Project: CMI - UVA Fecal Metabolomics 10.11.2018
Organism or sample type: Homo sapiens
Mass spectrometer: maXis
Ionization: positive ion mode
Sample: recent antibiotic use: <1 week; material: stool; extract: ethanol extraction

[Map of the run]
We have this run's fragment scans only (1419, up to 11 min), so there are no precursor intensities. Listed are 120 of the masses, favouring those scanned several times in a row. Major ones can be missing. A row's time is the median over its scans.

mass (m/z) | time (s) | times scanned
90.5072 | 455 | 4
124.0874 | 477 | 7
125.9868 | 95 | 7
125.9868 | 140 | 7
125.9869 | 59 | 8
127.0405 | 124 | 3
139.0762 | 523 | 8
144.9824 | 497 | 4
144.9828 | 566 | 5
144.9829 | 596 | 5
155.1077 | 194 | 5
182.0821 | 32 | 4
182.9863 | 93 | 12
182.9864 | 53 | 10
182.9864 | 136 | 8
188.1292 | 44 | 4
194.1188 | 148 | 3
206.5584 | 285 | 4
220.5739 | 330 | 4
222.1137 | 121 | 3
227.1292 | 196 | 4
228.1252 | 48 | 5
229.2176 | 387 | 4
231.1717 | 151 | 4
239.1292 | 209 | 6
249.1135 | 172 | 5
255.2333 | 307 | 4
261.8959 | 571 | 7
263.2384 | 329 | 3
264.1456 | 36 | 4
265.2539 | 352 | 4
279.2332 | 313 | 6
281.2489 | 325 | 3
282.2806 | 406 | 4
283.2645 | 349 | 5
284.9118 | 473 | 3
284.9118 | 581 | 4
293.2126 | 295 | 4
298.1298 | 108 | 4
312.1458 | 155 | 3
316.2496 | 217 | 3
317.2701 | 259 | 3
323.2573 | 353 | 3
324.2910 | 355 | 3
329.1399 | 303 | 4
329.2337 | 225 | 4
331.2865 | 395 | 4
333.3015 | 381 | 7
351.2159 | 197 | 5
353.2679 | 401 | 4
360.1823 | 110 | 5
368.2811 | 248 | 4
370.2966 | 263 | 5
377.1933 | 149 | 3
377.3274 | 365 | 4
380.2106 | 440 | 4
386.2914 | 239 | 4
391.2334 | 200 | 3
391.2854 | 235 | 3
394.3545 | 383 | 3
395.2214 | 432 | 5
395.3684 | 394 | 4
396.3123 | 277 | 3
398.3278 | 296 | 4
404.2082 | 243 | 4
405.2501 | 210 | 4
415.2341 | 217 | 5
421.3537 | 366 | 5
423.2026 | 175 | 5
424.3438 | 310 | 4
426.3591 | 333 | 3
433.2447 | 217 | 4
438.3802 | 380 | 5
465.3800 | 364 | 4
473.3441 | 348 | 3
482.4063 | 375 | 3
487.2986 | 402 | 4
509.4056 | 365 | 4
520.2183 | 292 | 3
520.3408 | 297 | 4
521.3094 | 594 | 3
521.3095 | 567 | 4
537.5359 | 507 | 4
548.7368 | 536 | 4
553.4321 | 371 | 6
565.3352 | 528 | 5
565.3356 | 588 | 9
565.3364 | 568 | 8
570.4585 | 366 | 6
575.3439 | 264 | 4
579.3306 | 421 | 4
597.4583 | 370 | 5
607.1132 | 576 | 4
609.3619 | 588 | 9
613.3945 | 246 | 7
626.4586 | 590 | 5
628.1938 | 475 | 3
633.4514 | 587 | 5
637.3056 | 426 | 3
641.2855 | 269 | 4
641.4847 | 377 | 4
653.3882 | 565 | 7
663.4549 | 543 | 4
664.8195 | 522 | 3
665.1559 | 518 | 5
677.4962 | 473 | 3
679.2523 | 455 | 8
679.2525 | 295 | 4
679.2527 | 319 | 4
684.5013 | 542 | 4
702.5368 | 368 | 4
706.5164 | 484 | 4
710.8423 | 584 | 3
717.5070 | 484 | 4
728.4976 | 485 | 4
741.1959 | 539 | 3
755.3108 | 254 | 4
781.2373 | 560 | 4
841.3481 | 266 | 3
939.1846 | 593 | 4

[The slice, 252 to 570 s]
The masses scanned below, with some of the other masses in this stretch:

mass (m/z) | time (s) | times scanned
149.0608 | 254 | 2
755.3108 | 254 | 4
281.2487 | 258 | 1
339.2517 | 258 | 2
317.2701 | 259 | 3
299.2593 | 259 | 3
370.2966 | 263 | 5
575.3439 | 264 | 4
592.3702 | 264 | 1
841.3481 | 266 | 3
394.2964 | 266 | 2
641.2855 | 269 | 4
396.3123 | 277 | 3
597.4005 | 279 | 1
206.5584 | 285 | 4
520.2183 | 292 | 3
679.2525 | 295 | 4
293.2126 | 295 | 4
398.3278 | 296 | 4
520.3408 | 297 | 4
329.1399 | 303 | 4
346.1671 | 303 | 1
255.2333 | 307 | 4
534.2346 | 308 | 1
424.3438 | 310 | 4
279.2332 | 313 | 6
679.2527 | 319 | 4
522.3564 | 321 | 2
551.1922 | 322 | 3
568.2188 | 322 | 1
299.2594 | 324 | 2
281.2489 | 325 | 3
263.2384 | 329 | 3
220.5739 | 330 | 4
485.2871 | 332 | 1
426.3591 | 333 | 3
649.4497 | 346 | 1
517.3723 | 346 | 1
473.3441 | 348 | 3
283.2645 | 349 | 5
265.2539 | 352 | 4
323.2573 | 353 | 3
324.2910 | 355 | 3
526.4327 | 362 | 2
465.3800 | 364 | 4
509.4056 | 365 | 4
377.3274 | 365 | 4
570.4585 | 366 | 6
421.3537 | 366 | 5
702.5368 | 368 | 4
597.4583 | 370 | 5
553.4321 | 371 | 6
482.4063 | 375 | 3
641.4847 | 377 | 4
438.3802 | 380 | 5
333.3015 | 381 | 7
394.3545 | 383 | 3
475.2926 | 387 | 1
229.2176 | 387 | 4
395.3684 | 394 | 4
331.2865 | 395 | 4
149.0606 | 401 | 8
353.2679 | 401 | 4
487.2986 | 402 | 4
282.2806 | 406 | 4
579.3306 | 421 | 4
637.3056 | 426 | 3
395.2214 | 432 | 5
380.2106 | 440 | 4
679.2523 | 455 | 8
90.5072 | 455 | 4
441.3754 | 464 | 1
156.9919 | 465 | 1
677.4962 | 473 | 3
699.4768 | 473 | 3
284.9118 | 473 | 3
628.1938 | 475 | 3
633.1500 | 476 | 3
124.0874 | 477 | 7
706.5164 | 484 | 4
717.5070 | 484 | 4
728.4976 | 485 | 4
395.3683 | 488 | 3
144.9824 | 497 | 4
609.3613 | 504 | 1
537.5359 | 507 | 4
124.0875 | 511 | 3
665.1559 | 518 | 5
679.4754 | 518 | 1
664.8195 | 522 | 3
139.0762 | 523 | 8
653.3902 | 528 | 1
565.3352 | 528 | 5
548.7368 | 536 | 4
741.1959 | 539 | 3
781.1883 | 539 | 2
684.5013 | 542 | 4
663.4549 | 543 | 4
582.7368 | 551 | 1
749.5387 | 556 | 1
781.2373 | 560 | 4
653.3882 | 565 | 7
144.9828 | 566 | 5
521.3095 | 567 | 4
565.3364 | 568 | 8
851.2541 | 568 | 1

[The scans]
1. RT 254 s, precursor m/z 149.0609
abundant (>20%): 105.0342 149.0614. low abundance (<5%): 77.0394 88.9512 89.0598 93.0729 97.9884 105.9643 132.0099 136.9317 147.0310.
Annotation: Ion C9H9O2+, likely [M+H]+ of C9H8O2; structure open.
Assigned peaks:
  149.0614 C9H9O2+ (precursor)
  105.0342 C7H5O+
  77.0394 C6H5+
Possible structures for C9H8O2 [M+H]+ (probability):
  Vinyl benzoate, C=COC(=O)c1ccccc1, p=0.28
  Cinnamic acid, O=C(O)C=Cc1ccccc1, p=0.04
  not listed, p=0.68

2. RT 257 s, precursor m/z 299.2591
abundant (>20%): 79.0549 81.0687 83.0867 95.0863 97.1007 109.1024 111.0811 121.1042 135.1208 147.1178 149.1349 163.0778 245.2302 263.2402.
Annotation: Ion formula C18H35O3+; adduct and structure open.

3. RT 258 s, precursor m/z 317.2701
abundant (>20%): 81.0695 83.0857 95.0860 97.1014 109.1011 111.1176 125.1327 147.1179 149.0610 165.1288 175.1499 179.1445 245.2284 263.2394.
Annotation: Ion C18H37O4+, likely [M+H]+ of C18H36O4; structure open.
Assigned peaks:
  245.2284 C18H29+
  165.1288 C11H17O+
  147.1179 C11H15+
  125.1327 C9H17+
  111.1176 C8H15+
  109.1011 C8H13+
  97.1014 C7H13+
  95.0860 C7H11+
  83.0857 C6H11+
  81.0695 C6H9+

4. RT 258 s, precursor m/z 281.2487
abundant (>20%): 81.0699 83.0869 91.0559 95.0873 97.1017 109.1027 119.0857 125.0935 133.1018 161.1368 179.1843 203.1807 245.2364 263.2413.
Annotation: Ion formula C18H33O2+; adduct and structure open. Much of the strong signal is not assigned to this ion.

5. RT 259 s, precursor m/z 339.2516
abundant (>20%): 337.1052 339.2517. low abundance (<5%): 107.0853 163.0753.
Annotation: Comes out with scan 3, and the two masses fit one molecule, C18H36O4, as [M+H]+ there and [M+Na]+ here. So this ion is probably C18H36NaO4+.

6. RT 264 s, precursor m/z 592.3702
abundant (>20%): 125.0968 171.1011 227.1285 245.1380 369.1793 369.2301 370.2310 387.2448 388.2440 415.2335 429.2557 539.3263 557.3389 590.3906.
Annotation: By mass alone: 125.0968 C8H13O+.

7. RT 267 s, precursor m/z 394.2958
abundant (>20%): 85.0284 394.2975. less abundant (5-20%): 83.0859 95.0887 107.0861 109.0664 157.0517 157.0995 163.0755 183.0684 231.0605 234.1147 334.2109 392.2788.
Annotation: Ion formula probably C23H40NO4+.

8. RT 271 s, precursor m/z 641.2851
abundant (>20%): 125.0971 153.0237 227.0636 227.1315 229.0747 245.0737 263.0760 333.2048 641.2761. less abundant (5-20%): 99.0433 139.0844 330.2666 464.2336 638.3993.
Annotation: By mass alone: 125.0971 C8H13O+.

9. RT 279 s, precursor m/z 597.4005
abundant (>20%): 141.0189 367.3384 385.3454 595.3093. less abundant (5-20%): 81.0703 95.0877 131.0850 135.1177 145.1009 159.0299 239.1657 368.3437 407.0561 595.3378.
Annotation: By mass alone: 145.1009 C11H13+, 141.0189 C6H5O4+, 135.1177 C10H15+, 81.0703 C6H9+.

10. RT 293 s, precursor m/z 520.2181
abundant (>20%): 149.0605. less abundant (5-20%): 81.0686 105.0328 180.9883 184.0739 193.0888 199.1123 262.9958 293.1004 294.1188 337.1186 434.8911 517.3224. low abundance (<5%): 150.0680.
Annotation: Ion C26H34NO10+, likely [M+NH4]+ of C26H30O10; structure open. A better scan would help confirm this.
Assigned peaks:
  294.1188 C11H20NO8+
  199.1123 C14H15O+
  193.0888 C14H11N+•
  149.0605 C9H9O2+
Possible structures for C26H30O10 [M+NH4]+ (probability):
  O=C(CCC(=O)OCCOCCOC(=O)c1ccccc1)OCCOCCOC(=O)c1ccccc1 (in silico), p=0.21
  not listed, p=0.79

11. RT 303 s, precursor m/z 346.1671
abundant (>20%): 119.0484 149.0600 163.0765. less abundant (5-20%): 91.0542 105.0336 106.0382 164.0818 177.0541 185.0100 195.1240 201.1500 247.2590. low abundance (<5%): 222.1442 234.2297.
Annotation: Ion formula C19H24NO5+; adduct and structure open. A better scan would help confirm this.
Assigned peaks:
  163.0765 C10H11O2+
  149.0600 C9H9O2+
  105.0336 C7H5O+
  91.0542 C7H7+

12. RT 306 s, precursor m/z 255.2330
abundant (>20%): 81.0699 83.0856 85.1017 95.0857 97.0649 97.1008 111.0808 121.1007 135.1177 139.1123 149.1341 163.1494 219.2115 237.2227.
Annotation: Ion formula C16H31O2+; adduct and structure open.
Assigned peaks:
  237.2227 C16H29O+
  219.2115 C16H27+
  139.1123 C9H15O+
  135.1177 C10H15+
  121.1007 C9H13+
  111.0808 C7H11O+
  97.1008 C7H13+
  97.0649 C6H9O+
  95.0857 C7H11+
  85.1017 C6H13+
  83.0856 C6H11+
  81.0699 C6H9+

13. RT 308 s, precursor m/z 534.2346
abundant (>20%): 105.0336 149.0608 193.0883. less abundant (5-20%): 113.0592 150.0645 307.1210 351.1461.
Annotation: Ion formula C27H36NO10+; adduct and structure open.
Assigned peaks:
  351.1461 C18H23O7+
  307.1210 C19H17NO3+•
  193.0883 C14H11N+•
  149.0608 C9H9O2+
  113.0592 C6H9O2+
  105.0336 C7H5O+

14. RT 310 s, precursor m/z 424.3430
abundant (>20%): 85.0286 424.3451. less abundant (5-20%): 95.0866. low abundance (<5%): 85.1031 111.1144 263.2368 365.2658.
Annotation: Ion formula C25H46NO4+; adduct and structure open.
Assigned peaks:
  424.3451 C25H46NO4+ (precursor)
  263.2368 C18H31O+
  95.0866 C7H11+
  85.0286 C4H5O2+

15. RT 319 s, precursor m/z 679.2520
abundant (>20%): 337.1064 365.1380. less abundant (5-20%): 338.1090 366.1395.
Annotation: Formula candidates: C27H43N4O14S+ 0.17.

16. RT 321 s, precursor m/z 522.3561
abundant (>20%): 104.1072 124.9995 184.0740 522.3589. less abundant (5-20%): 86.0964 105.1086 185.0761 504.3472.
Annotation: Level 3: LPC 18:1 | C26H52NO7P | [M+H]+. Double-bond position and branching are not determined.
Assigned peaks:
  522.3589 C26H53NO7P+ (precursor)
  504.3472 C26H51NO6P+
  184.0740 C5H15NO4P+
  124.9995 C2H6O4P+
  104.1072 C5H14NO+
  86.0964 C5H12N+

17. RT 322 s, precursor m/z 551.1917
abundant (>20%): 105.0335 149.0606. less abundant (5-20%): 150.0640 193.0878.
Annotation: Ion formula C30H31O10+; adduct and structure open. Likely class: Benzene and substituted derivatives.
Assigned peaks:
  149.0606 C9H9O2+
  105.0335 C7H5O+

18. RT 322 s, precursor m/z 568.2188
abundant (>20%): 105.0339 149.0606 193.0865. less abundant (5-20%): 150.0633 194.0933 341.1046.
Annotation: Ion C30H34NO10+, likely [M+NH4]+ of C30H30O10; structure open.
Assigned peaks:
  341.1046 C19H17O6+
  193.0865 C11H13O3+
  149.0606 C9H9O2+
  105.0339 C7H5O+
Possible structures for C30H30O10 [M+NH4]+ (probability):
  O=C(OCCOCCOC(=O)c1ccccc1C(=O)OCCOCCOC(=O)c1ccccc1)c1ccccc1 (in silico), p=0.19
  not listed, p=0.81

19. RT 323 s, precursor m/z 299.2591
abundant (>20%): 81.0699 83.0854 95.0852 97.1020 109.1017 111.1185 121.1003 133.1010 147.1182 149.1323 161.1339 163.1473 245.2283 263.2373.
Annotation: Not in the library, but it fragments like FA 18:2 offset by +18.0106 = +H2O. (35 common, 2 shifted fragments) That gives C18H35O3+. Probably water added: a hydrated form, or a less dehydrated ion of the same compound; the site is not known. Treat the relationship as a lead only.
Assigned peaks:
  263.2373 C18H31O+
  245.2283 C18H29+
  161.1339 C12H17+
  149.1323 C11H17+
  147.1182 C11H15+
  133.1010 C10H13+
  109.1017 C8H13+
  97.1020 C7H13+
  95.0852 C7H11+
  83.0854 C6H11+
  81.0699 C6H9+

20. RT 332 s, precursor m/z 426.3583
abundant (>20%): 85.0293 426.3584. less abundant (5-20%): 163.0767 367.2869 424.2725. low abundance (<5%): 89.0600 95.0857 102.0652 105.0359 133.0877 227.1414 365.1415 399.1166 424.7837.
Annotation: Lipid: CAR 18:1 (C25H47NO4, [M+H]+).
Assigned peaks:
  426.3584 C25H48NO4+ (precursor)
  367.2869 C22H39O4+
  163.0767 C10H11O2+
  95.0857 C7H11+
  85.0293 C4H5O2+

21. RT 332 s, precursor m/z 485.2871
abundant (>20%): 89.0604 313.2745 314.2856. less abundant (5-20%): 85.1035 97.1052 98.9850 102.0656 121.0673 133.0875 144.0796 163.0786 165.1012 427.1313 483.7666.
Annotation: Tentatively the lipid LPG 16:0 (C22H45O9P, [M+H]+). A better scan would help confirm this.
Assigned peaks:
  313.2745 C19H37O3+
  98.9850 H4O4P+
  89.0604 C4H9O2+

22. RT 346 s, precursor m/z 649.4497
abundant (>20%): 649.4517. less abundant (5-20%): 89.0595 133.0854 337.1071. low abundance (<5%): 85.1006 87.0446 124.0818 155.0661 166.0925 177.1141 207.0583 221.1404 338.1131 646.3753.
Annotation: Ion formula probably C32H66NaO11+. A better scan would help confirm this.

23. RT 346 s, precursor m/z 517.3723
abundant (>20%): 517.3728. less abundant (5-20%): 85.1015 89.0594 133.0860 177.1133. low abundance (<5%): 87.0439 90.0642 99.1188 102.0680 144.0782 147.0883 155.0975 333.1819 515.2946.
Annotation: Ion formula C26H54NaO8+; adduct and structure open. Another ion of the same compound would help confirm this.
Assigned peaks:
  517.3728 C26H54NaO8+ (precursor)
  177.1133 C8H17O4+
  133.0860 C6H13O3+
  89.0594 C4H9O2+
  87.0439 C4H7O2+
  85.1015 C6H13+

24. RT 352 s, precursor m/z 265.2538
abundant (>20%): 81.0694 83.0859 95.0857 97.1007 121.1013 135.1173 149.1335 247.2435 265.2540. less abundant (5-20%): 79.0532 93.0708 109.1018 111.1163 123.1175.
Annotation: Ion formula C18H33O+; adduct and structure open.
Assigned peaks:
  265.2540 C18H33O+ (precursor)
  247.2435 C18H31+
  149.1335 C11H17+
  135.1173 C10H15+
  123.1175 C9H15+
  121.1013 C9H13+
  111.1163 C8H15+
  109.1018 C8H13+
  97.1007 C7H13+
  95.0857 C7H11+
  93.0708 C7H9+
  83.0859 C6H11+
  81.0694 C6H9+

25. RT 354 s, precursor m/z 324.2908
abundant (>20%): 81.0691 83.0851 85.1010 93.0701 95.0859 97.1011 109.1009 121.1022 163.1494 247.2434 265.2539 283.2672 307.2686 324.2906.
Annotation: Ion formula C20H38NO2+; adduct and structure open.
Assigned peaks:
  324.2906 C20H38NO2+ (precursor)
  265.2539 C18H33O+
  247.2434 C18H31+
  163.1494 C12H19+
  121.1022 C9H13+
  109.1009 C8H13+
  97.1011 C7H13+
  95.0859 C7H11+
  93.0701 C7H9+
  85.1010 C6H13+
  83.0851 C6H11+

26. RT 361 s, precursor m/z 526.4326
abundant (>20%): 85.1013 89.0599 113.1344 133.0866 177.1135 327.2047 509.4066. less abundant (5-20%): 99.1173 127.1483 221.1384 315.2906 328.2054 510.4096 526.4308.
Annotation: Ion C27H60NO8+, likely [M+NH4]+ of C27H56O8; structure open.
Assigned peaks:
  526.4308 C27H60NO8+ (precursor)
  509.4066 C27H57O8+
  127.1483 C9H19+
  99.1173 C7H15+
  85.1013 C6H13+
Possible structures for C27H56O8 [M+NH4]+ (probability):
  CCCCCCCCCCCCCOCCOCCOCCOCCOCCOCCOCCO, p=0.23
  CC(C)CCCCCCCCCCOCCOCCOCCOCCOCCOCCOCCO, p=0.15
  not listed, p=0.62

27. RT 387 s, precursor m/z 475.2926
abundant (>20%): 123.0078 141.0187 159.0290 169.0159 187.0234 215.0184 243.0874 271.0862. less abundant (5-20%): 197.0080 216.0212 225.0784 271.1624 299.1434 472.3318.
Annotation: Ion C24H43O9+, likely [M+H]+ of C24H42O9; structure open.
Assigned peaks:
  243.0874 C11H15O6+
  215.0184 C8H7O7+
  197.0080 C8H5O6+
  187.0234 C7H7O6+
  159.0290 C6H7O5+
  141.0187 C6H5O4+

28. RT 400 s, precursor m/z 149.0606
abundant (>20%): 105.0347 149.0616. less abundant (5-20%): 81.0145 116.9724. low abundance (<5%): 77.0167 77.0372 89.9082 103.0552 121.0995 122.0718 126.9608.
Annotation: [M+H]+ of C9H8O2; best candidate, uncertain: Cinnamic acid, O=C(O)C=Cc1ccccc1. A better scan would help confirm this.
Assigned peaks:
  149.0616 C9H9O2+ (precursor)
  105.0347 C7H5O+
  103.0552 C8H7+
Possible structures for C9H8O2 [M+H]+ (probability):
  Cinnamic acid, O=C(O)C=Cc1ccccc1, p=0.57
  Vinyl benzoate, C=COC(=O)c1ccccc1, p=0.07
  not listed, p=0.36

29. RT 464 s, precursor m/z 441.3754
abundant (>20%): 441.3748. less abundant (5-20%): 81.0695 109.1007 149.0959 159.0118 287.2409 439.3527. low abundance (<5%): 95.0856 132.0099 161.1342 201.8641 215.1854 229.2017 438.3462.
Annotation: Ion formula probably C30H49O2+.

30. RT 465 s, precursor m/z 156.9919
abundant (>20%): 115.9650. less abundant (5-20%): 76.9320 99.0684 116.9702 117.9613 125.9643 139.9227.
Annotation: Reads as inorganic or metal-containing ion.

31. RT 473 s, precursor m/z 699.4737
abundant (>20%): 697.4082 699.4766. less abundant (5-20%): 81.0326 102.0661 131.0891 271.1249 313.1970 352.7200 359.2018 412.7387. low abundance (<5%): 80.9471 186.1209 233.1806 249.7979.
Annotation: By mass alone: 102.0661 C3H8N3O+.

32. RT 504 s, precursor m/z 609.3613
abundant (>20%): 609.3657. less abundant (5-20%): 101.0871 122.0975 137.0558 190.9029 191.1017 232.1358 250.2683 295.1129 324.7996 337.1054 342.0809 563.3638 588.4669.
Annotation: By mass alone: 122.0975 C8H12N+.

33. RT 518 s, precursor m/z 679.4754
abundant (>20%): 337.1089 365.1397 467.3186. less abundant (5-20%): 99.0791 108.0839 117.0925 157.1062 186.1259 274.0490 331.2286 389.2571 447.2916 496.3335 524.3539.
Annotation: Not annotated.

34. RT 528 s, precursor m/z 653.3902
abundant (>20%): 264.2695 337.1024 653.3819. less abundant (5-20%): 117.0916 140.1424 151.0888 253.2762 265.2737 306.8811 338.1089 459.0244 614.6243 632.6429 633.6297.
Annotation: By mass alone: 117.0916 C6H13O2+.

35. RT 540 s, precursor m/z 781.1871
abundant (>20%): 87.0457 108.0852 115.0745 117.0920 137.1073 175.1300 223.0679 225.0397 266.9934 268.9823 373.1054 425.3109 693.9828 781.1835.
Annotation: By mass alone: 137.1073 C8H13N2+, 117.0920 C6H13O2+.

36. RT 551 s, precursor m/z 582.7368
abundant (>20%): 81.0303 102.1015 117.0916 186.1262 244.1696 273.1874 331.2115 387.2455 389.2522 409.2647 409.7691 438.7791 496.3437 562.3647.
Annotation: By mass alone: 117.0916 C6H13O2+.

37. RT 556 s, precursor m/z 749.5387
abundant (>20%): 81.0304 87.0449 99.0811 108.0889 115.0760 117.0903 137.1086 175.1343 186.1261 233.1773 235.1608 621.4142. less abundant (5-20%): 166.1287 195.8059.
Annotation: By mass alone: 137.1086 C8H13N2+, 115.0760 C6H11O2+, 99.0811 C6H11O+, 87.0449 C4H7O2+.

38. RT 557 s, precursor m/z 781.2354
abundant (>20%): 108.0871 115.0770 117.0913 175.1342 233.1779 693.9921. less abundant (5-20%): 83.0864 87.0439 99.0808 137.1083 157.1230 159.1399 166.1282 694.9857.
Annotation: By mass alone: 157.1230 C9H17O2+, 137.1083 C8H13N2+, 117.0913 C6H13O2+, 99.0808 C6H11O+, 87.0439 C4H7O2+, 83.0864 C6H11+.

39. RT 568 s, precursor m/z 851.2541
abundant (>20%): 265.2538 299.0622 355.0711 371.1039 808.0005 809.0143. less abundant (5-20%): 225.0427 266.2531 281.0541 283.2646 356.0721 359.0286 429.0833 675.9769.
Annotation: Reads as siloxane background ion. A better scan would help confirm this.

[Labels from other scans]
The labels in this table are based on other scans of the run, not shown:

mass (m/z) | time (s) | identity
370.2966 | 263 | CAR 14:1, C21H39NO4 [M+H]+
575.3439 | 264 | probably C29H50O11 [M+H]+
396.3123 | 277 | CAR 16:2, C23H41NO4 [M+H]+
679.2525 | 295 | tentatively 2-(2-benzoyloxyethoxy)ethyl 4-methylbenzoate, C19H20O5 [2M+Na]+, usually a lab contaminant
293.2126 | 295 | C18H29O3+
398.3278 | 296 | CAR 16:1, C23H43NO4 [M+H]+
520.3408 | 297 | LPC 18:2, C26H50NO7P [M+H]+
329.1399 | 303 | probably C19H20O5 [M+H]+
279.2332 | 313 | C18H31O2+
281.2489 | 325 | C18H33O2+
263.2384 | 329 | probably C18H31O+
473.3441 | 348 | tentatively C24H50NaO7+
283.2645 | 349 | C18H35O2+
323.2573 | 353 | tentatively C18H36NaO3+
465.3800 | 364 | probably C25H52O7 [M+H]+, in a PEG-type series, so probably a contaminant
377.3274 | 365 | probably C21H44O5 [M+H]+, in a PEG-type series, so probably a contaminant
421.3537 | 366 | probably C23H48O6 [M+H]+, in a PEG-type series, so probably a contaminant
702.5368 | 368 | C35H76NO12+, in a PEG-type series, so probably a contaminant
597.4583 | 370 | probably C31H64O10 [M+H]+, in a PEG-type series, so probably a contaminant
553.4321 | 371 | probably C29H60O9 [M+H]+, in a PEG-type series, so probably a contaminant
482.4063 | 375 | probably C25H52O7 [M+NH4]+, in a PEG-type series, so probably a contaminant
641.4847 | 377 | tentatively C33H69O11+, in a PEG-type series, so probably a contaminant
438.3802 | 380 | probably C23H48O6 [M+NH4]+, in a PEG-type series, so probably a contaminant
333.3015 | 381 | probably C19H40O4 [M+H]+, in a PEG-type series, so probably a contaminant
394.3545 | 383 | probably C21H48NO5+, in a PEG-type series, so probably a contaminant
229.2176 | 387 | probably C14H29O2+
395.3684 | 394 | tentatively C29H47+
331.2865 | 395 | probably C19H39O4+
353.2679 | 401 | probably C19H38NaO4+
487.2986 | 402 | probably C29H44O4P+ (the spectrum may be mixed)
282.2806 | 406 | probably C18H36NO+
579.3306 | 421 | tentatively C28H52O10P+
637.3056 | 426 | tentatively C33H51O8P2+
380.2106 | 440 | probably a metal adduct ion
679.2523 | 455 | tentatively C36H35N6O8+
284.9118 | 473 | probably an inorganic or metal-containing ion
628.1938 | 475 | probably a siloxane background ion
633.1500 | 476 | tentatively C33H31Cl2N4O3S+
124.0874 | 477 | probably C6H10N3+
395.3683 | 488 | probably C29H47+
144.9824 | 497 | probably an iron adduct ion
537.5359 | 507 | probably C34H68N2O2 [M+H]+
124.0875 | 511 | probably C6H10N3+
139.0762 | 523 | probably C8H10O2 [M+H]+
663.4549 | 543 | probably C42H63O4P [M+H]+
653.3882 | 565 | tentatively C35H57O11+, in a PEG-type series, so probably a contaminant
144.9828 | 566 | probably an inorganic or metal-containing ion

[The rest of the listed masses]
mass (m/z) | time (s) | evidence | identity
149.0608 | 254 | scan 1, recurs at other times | probably C9H8O2 [M+H]+ (perhaps background, or a peak's tail)
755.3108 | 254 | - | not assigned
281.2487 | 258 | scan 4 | probably C18H33O2+ (the spectrum may be mixed)
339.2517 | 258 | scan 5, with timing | probably [M+Na]+ of the molecule that gives 317.2701 (C18H36O4)
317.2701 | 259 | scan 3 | probably C18H36O4 [M+H]+
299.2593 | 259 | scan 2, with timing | probably [M+H-H2O]+ of the molecule that gives 317.2701 (C18H36O4)
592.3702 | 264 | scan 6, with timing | probably [M+NH4]+ of the molecule that gives 575.3439 (C29H50O11)
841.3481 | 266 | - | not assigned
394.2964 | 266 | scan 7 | tentatively C23H40NO4+
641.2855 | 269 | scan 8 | not assigned
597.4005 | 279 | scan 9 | not assigned
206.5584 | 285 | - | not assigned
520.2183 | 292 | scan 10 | probably C26H30O10 [M+NH4]+
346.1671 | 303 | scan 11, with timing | probably [M+NH4]+ of the molecule that gives 329.1399 (C19H20O5)
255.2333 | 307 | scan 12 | C16H31O2+
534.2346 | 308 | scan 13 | C27H36NO10+
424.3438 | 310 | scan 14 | C25H46NO4+
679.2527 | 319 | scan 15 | not assigned
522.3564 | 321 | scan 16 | LPC 18:1, C26H52NO7P [M+H]+
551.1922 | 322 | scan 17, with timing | probably [M+H]+ of the molecule that gives 568.2188 (C30H30O10)
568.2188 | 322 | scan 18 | probably C30H30O10 [M+NH4]+
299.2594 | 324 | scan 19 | C18H35O3+
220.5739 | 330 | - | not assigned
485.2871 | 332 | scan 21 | tentatively LPG 16:0, C22H45O9P [M+H]+
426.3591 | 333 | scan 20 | CAR 18:1, C25H47NO4 [M+H]+
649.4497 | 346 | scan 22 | tentatively C32H66NaO11+
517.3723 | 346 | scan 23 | probably C26H54NaO8+
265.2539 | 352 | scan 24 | C18H33O+
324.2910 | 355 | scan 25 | C20H38NO2+
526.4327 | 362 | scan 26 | probably C27H56O8 [M+NH4]+, in a PEG-type series, so probably a contaminant
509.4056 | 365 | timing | probably [M+H]+ of the molecule that gives 526.4327 (C27H56O8), in a PEG-type series, so probably a contaminant
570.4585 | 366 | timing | probably [M+NH4]+ of the molecule that gives 553.4321 (C29H60O9), in a PEG-type series, so probably a contaminant
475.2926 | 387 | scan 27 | probably C24H42O9 [M+H]+
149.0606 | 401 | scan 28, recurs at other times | tentatively Cinnamic acid, C9H8O2 [M+H]+ (perhaps background, or a peak's tail)
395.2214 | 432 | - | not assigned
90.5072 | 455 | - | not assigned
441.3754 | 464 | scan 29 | tentatively C30H49O2+
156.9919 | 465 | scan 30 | probably an inorganic or metal-containing ion
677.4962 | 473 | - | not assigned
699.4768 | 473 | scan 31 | not assigned
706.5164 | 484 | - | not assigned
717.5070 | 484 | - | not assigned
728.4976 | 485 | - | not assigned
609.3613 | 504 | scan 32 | not assigned
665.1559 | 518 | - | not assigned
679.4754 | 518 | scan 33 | not assigned
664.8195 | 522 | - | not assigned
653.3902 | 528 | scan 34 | not assigned
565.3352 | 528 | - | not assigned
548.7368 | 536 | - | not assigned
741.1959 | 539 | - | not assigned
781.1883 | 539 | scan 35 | not assigned
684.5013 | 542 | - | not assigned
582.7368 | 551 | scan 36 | not assigned
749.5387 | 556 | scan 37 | not assigned
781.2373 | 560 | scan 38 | not assigned
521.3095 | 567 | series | probably an ethoxylated polymer, one of a series with steps of C2H4O
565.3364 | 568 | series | probably an ethoxylated polymer, one of a series with steps of C2H4O
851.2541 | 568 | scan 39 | probably a siloxane background ion

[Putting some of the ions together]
- At 259 s, 3 masses probably come from one molecule, C18H36O4: 317.2701 [M+H]+, 339.2517 [M+Na]+ and 299.2593 [M+H-H2O]+.
- At 264 s, 2 masses probably come from one molecule, C29H50O11: 575.3439 [M+H]+ and 592.3702 [M+NH4]+.
- At 303 s, 2 masses probably come from one molecule, C19H20O5: 329.1399 [M+H]+ and 346.1671 [M+NH4]+.
- At 322 s, 2 masses probably come from one molecule, C30H30O10: 568.2188 [M+NH4]+ and 551.1922 [M+H]+.
- At 362 s, 2 masses probably come from one molecule, C27H56O8, in a PEG-type series, so probably a contaminant: 526.4327 [M+NH4]+ and 509.4056 [M+H]+.
- At 371 s, 2 masses probably come from one molecule, C29H60O9, in a PEG-type series, so probably a contaminant: 553.4321 [M+H]+ and 570.4585 [M+NH4]+.